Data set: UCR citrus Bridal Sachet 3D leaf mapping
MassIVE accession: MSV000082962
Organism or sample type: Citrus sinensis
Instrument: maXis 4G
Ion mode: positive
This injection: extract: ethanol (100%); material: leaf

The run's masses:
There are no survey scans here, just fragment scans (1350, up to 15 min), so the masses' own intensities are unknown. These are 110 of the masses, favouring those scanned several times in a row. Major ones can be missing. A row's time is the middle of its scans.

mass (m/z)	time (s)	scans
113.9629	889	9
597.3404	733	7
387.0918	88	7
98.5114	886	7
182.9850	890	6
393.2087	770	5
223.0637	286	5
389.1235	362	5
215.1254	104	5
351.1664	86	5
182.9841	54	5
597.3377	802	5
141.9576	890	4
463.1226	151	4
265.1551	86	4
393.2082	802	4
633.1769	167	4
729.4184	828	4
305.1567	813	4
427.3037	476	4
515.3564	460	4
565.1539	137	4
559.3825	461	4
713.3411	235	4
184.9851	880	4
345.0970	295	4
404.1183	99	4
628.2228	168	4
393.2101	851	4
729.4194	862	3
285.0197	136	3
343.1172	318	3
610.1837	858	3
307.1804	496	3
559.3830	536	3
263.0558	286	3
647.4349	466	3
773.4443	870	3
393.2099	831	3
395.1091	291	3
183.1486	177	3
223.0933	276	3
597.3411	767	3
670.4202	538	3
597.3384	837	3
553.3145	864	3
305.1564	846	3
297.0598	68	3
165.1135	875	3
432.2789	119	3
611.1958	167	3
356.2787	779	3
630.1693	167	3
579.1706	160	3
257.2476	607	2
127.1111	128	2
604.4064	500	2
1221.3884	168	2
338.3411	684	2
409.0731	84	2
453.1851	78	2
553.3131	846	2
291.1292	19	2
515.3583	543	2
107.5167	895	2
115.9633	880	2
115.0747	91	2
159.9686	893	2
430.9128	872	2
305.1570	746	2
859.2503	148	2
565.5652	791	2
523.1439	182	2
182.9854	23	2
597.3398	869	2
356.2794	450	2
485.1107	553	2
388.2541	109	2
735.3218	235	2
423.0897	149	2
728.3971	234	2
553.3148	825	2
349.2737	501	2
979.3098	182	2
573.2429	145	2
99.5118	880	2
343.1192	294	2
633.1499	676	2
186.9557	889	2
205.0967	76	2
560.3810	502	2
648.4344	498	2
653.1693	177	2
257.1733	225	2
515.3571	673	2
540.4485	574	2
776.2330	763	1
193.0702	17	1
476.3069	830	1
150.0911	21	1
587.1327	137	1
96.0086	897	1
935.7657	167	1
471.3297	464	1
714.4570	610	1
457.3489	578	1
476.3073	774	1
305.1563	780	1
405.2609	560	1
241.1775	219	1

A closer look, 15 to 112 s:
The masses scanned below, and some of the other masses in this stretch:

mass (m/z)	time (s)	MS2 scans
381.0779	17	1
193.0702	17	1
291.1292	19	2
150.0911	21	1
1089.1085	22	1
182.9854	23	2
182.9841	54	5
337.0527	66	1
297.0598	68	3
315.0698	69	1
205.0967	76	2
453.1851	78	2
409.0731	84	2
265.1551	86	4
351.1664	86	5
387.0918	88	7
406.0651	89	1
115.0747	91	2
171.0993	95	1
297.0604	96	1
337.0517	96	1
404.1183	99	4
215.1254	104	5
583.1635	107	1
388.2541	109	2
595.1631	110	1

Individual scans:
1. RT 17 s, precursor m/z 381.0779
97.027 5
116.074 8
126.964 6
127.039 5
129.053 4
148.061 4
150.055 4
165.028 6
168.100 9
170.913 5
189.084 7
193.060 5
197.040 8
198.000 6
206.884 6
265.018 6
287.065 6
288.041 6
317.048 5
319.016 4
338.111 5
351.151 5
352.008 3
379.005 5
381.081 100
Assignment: Tentative composition C12H22KO11+. This ion alone may not settle the call.

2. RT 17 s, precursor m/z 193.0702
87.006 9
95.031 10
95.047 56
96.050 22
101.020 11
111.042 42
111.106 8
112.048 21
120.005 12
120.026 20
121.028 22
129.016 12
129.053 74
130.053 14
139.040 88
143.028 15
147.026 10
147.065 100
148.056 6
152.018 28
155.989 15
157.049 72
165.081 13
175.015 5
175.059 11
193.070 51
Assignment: Composition C7H13O6+; not identified further. This scan alone may not settle the call.

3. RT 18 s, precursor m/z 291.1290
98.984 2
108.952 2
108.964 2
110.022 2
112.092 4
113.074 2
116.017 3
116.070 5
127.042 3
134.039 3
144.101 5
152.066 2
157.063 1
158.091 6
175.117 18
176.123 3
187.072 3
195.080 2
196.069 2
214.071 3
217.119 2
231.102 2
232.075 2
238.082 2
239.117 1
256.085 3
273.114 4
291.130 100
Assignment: Ion C10H19N4O6+, likely [M+H]+ of C10H18N4O6; structure open. This scan alone may not settle the call.
Candidates for C10H18N4O6 [M+H]+, with the chance of each:
  NC(N)=NCCCC(NC(CC(=O)O)C(=O)O)C(=O)O: 0.14
  Argininosuccinic acid, N=C(NCCCC(N)C(=O)O)NC(CC(=O)O)C(=O)O: 0.06
  N2-(3-Carboxy-2-hydroxy-1-oxopropyl)arginine, N=C(N)NCCCC(NC(=O)C(O)CC(=O)O)C(=O)O: 0.04
  N=C(N)NCCCC(NC(=O)CC(O)C(=O)O)C(=O)O: 0.03
  something else: 0.73
Peak assignments:
  291.130 C10H19N4O6+ (precursor)
  238.082 C10H12N3O4+
  217.119 C9H17N2O4+
  214.071 C9H12NO5+
  187.072 C7H11N2O4+
  175.117 C6H15N4O2+
  158.091 C6H12N3O2+
  152.066 C3H10N3O4+
  144.101 C7H14NO2+
  116.070 C5H10NO2+

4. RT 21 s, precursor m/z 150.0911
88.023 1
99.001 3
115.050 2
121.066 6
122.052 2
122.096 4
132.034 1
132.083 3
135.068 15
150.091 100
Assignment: Ion C9H12NO+, likely [M+H]+ of C9H11NO; structure open.
Candidates for C9H11NO [M+H]+, with the chance of each:
  6-methyl-2,3-dihydro-1H-indol-4-ol, Cc1cc(O)c2c(c1)NCC2: 0.20
  7-methyl-2,3-dihydro-1H-indol-6-ol, Cc1c(O)ccc2c1NCC2: 0.10
  something else: 0.70
Peak assignments:
  150.091 C9H12NO+ (precursor)
  122.096 C8H12N+
  121.066 C8H9O+

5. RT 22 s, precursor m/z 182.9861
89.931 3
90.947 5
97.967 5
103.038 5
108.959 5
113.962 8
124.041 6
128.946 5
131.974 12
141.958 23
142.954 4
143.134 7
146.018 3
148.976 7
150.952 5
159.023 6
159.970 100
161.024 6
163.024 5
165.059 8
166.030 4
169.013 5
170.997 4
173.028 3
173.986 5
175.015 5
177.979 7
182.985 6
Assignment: Likely inorganic or metal-containing ion.

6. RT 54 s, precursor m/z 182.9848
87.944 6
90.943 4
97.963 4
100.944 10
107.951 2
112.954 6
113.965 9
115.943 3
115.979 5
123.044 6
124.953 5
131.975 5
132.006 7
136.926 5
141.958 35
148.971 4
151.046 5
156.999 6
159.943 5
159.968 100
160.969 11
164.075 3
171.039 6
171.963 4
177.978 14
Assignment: Likely inorganic or metal-containing ion.

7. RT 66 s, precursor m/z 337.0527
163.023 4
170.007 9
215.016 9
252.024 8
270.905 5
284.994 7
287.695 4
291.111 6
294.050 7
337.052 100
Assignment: Composition C13H14NaO9+; not identified further. This ion alone may not settle the call.

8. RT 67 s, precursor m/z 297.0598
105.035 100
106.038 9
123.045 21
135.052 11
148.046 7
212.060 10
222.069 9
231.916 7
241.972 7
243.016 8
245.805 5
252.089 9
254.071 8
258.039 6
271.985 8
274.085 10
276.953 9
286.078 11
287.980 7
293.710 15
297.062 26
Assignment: Tentative composition C13H13O8+. This scan alone may not settle the call.

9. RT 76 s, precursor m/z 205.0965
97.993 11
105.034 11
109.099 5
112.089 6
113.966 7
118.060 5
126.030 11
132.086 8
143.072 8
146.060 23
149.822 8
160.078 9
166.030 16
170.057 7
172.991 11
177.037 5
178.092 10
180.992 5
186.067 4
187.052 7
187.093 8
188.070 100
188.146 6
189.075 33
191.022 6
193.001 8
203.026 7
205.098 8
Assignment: Ion C11H13N2O2+, likely [M+H]+ of C11H12N2O2; structure open.
Peak assignments:
  205.098 C11H13N2O2+ (precursor)
  188.070 C11H10NO2+
  146.060 C9H8NO+
  105.034 C7H5O+

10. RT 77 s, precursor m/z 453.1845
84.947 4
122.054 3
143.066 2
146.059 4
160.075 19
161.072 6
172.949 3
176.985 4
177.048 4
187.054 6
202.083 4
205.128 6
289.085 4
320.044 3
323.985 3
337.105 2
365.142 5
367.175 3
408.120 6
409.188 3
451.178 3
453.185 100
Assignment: Ion C21H29N2O9+, likely [M+H]+ of C21H28N2O9; structure open. This scan alone may not settle the call.
Candidates for C21H28N2O9 [M+H]+, with the chance of each:
  CN(C)CCc1c[nH]c2ccc(OC3OC(COC(=O)CC(=O)O)C(O)C(O)C3O)cc12 (in silico): 0.10
  CN(C)CCc1c[nH]c2cccc(OC3OC(COC(=O)CC(=O)O)C(O)C(O)C3O)c12 (in silico): 0.05
  something else: 0.85
Peak assignments:
  367.175 C19H27O7+
  337.105 C20H17O5+
  289.085 C19H13O3+
  161.072 C9H9N2O+
  160.075 C10H10NO+
  146.059 C9H8NO+

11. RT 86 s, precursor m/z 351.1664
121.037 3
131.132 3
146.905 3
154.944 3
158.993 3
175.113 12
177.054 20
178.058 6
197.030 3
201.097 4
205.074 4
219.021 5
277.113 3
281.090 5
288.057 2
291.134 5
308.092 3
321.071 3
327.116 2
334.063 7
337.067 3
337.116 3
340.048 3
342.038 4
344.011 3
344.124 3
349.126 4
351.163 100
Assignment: Tentative composition C16H23N4O5+. This scan alone may not settle the call.

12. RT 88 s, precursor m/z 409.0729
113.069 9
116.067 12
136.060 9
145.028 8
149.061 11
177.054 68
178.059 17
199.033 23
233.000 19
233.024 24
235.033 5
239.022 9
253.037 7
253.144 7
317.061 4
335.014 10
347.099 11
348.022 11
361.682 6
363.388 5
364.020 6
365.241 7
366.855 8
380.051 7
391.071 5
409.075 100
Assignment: Composition C16H18NaO11+; not identified further. This scan alone may not settle the call.

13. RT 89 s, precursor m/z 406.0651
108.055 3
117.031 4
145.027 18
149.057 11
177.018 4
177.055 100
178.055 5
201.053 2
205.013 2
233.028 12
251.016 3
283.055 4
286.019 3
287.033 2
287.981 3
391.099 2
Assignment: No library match. Tentative formulas, best first: C14H17ClN3O9+ 0.15.

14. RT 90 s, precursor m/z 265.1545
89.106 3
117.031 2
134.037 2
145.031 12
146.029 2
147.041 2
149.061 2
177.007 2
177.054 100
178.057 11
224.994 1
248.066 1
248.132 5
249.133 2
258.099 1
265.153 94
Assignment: Level 2: Feruloylputrescine | C14H20N2O3 | [M+H]+ | COc1cc(C=CC(=O)NCCCCN)ccc1O.
Peak assignments:
  265.153 C14H21N2O3+ (precursor)
  177.054 C10H9O3+ feruloyl acylium
  117.031 C3H5N2O3+
  89.106 C4H13N2+ (piece *NCCCCN)

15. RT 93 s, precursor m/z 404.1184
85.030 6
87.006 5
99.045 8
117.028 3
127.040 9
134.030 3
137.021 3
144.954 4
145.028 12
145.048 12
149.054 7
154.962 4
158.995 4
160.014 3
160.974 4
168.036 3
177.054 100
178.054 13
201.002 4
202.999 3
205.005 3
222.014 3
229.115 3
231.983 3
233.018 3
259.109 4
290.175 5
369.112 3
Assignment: [M+NH4]+ of C16H18O11, probably O-Feruloylgalactaric acid, COc1cc(C=CC(=O)OC(C(=O)O)C(O)C(O)C(O)C(=O)O)ccc1O.
Candidates for C16H18O11 [M+NH4]+, with the chance of each:
  O-Feruloylgalactaric acid, COc1cc(C=CC(=O)OC(C(=O)O)C(O)C(O)C(O)C(=O)O)ccc1O: 0.76
  something else: 0.24
Peak assignments:
  177.054 C10H9O3+ feruloyl acylium
  145.048 C6H9O4+
  145.028 C9H5O2+
  99.045 C5H7O2+
  87.006 C3H3O3+

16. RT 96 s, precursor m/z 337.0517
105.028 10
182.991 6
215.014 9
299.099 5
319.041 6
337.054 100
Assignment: Ion C13H14NaO9+, likely [M+Na]+ of C13H14O9; structure open. This ion alone may not settle the call.
Peak assignments:
  337.054 C13H14NaO9+ (precursor)
  319.041 C13H12NaO8+
  215.014 C6H8NaO7+

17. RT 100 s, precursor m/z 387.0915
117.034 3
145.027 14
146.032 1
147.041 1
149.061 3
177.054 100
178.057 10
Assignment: Tentatively O-Feruloylgalactaric acid, COc1cc(C=CC(=O)OC(C(=O)O)C(O)C(O)C(O)C(=O)O)ccc1O (C16H18O11, [M+H]+).
Candidates for C16H18O11 [M+H]+, with the chance of each:
  O-Feruloylgalactaric acid, COc1cc(C=CC(=O)OC(C(=O)O)C(O)C(O)C(O)C(=O)O)ccc1O: 0.50
  something else: 0.50
Peak assignments:
  177.054 C10H9O3+
  145.027 C9H5O2+

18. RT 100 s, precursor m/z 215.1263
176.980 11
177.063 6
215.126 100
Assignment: Composition C9H20NaO4+; not identified further. This ion alone may not settle the call.

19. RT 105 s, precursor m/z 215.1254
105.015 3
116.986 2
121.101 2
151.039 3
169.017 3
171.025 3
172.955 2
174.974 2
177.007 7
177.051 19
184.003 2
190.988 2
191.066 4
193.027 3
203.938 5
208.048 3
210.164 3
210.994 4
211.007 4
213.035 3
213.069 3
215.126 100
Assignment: Tentative composition C9H20NaO4+. This ion alone may not settle the call.

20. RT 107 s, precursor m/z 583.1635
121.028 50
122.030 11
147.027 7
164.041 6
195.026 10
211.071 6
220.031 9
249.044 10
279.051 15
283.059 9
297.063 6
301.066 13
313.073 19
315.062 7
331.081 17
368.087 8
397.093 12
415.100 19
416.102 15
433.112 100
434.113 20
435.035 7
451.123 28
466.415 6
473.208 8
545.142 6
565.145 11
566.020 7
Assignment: Tentative composition C26H31O15+.
Peak assignments:
  451.123 C21H23O11+
  433.112 C21H21O10+
  415.100 C21H19O9+
  397.093 C14H21O13+
  331.081 C17H15O7+
  315.062 C20H11O4+
  313.073 C10H17O11+
  283.059 C16H11O5+
  279.051 C13H11O7+
  195.026 C9H7O5+
  147.027 C5H7O5+
  121.028 C7H5O2+

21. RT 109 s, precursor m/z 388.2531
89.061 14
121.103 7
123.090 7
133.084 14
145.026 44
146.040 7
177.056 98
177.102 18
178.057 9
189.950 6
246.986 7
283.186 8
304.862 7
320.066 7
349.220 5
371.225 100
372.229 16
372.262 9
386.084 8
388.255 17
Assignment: [M+NH4]+ of C16H34O9, probably Octaethylene glycol, OCCOCCOCCOCCOCCOCCOCCOCCO. Likely class: Organooxygen compounds. This scan alone may not settle the call.
Candidates for C16H34O9 [M+NH4]+, with the chance of each:
  Octaethylene glycol, OCCOCCOCCOCCOCCOCCOCCOCCO: 0.85
  something else: 0.15
Peak assignments:
  388.255 C16H38NO9+ (precursor)
  371.225 C16H35O9+
  177.056 C10H9O3+
  145.026 C9H5O2+
  133.084 C6H13O3+ (piece *CCOCCOCCO)
  89.061 C4H9O2+ (piece *CCOCCO)

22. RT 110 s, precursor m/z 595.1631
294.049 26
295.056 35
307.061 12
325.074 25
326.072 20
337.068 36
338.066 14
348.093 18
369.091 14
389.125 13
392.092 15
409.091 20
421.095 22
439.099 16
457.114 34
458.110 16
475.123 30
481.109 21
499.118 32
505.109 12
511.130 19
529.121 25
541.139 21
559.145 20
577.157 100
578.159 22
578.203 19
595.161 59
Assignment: Composition C27H31O15+; not identified further.
Peak assignments:
  595.161 C27H31O15+ (precursor)
  577.157 C27H29O14+
  559.145 C27H27O13+
  529.121 C22H25O15+
  505.109 C27H21O10+
  499.118 C25H23O11+
  481.109 C25H21O10+
  475.123 C23H23O11+
  421.095 C16H21O13+
  337.068 C19H13O6+
  325.074 C11H17O11+
  307.061 C18H11O5+

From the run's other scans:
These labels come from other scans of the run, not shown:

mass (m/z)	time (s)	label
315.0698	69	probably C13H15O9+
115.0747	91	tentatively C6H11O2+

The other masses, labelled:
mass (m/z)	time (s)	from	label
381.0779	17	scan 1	tentatively C12H22KO11+
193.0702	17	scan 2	probably C7H13O6+
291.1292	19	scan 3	probably C10H18N4O6 [M+H]+
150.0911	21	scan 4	probably C9H11NO [M+H]+
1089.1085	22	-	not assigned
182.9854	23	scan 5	probably an inorganic or metal-containing ion
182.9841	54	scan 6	probably an inorganic or metal-containing ion
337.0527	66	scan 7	probably C13H14NaO9+
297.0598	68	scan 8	tentatively C13H13O8+
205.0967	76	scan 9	probably C11H12N2O2 [M+H]+
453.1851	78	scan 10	probably C21H28N2O9 [M+H]+
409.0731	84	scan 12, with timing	probably [M+Na]+ of the molecule that gives 387.0918 (tentatively O-Feruloylgalactaric acid)
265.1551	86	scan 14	putatively Feruloylputrescine, C14H20N2O3 [M+H]+
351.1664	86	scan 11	tentatively C16H23N4O5+
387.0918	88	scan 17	tentatively O-Feruloylgalactaric acid, C16H18O11 [M+H]+
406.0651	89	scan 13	not assigned
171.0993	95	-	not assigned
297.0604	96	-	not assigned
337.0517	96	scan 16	probably C13H14O9 [M+Na]+
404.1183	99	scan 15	likely O-Feruloylgalactaric acid, C16H18O11 [M+NH4]+
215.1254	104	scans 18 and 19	probably C9H20NaO4+
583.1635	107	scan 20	tentatively C26H31O15+
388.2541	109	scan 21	likely Octaethylene glycol, C16H34O9 [M+NH4]+, usually a lab contaminant
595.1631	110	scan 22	C27H31O15+

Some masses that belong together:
- At 88 s, 2 masses probably come from one molecule, tentatively O-Feruloylgalactaric acid (C16H18O11): 387.0918 [M+H]+ and 409.0731 [M+Na]+.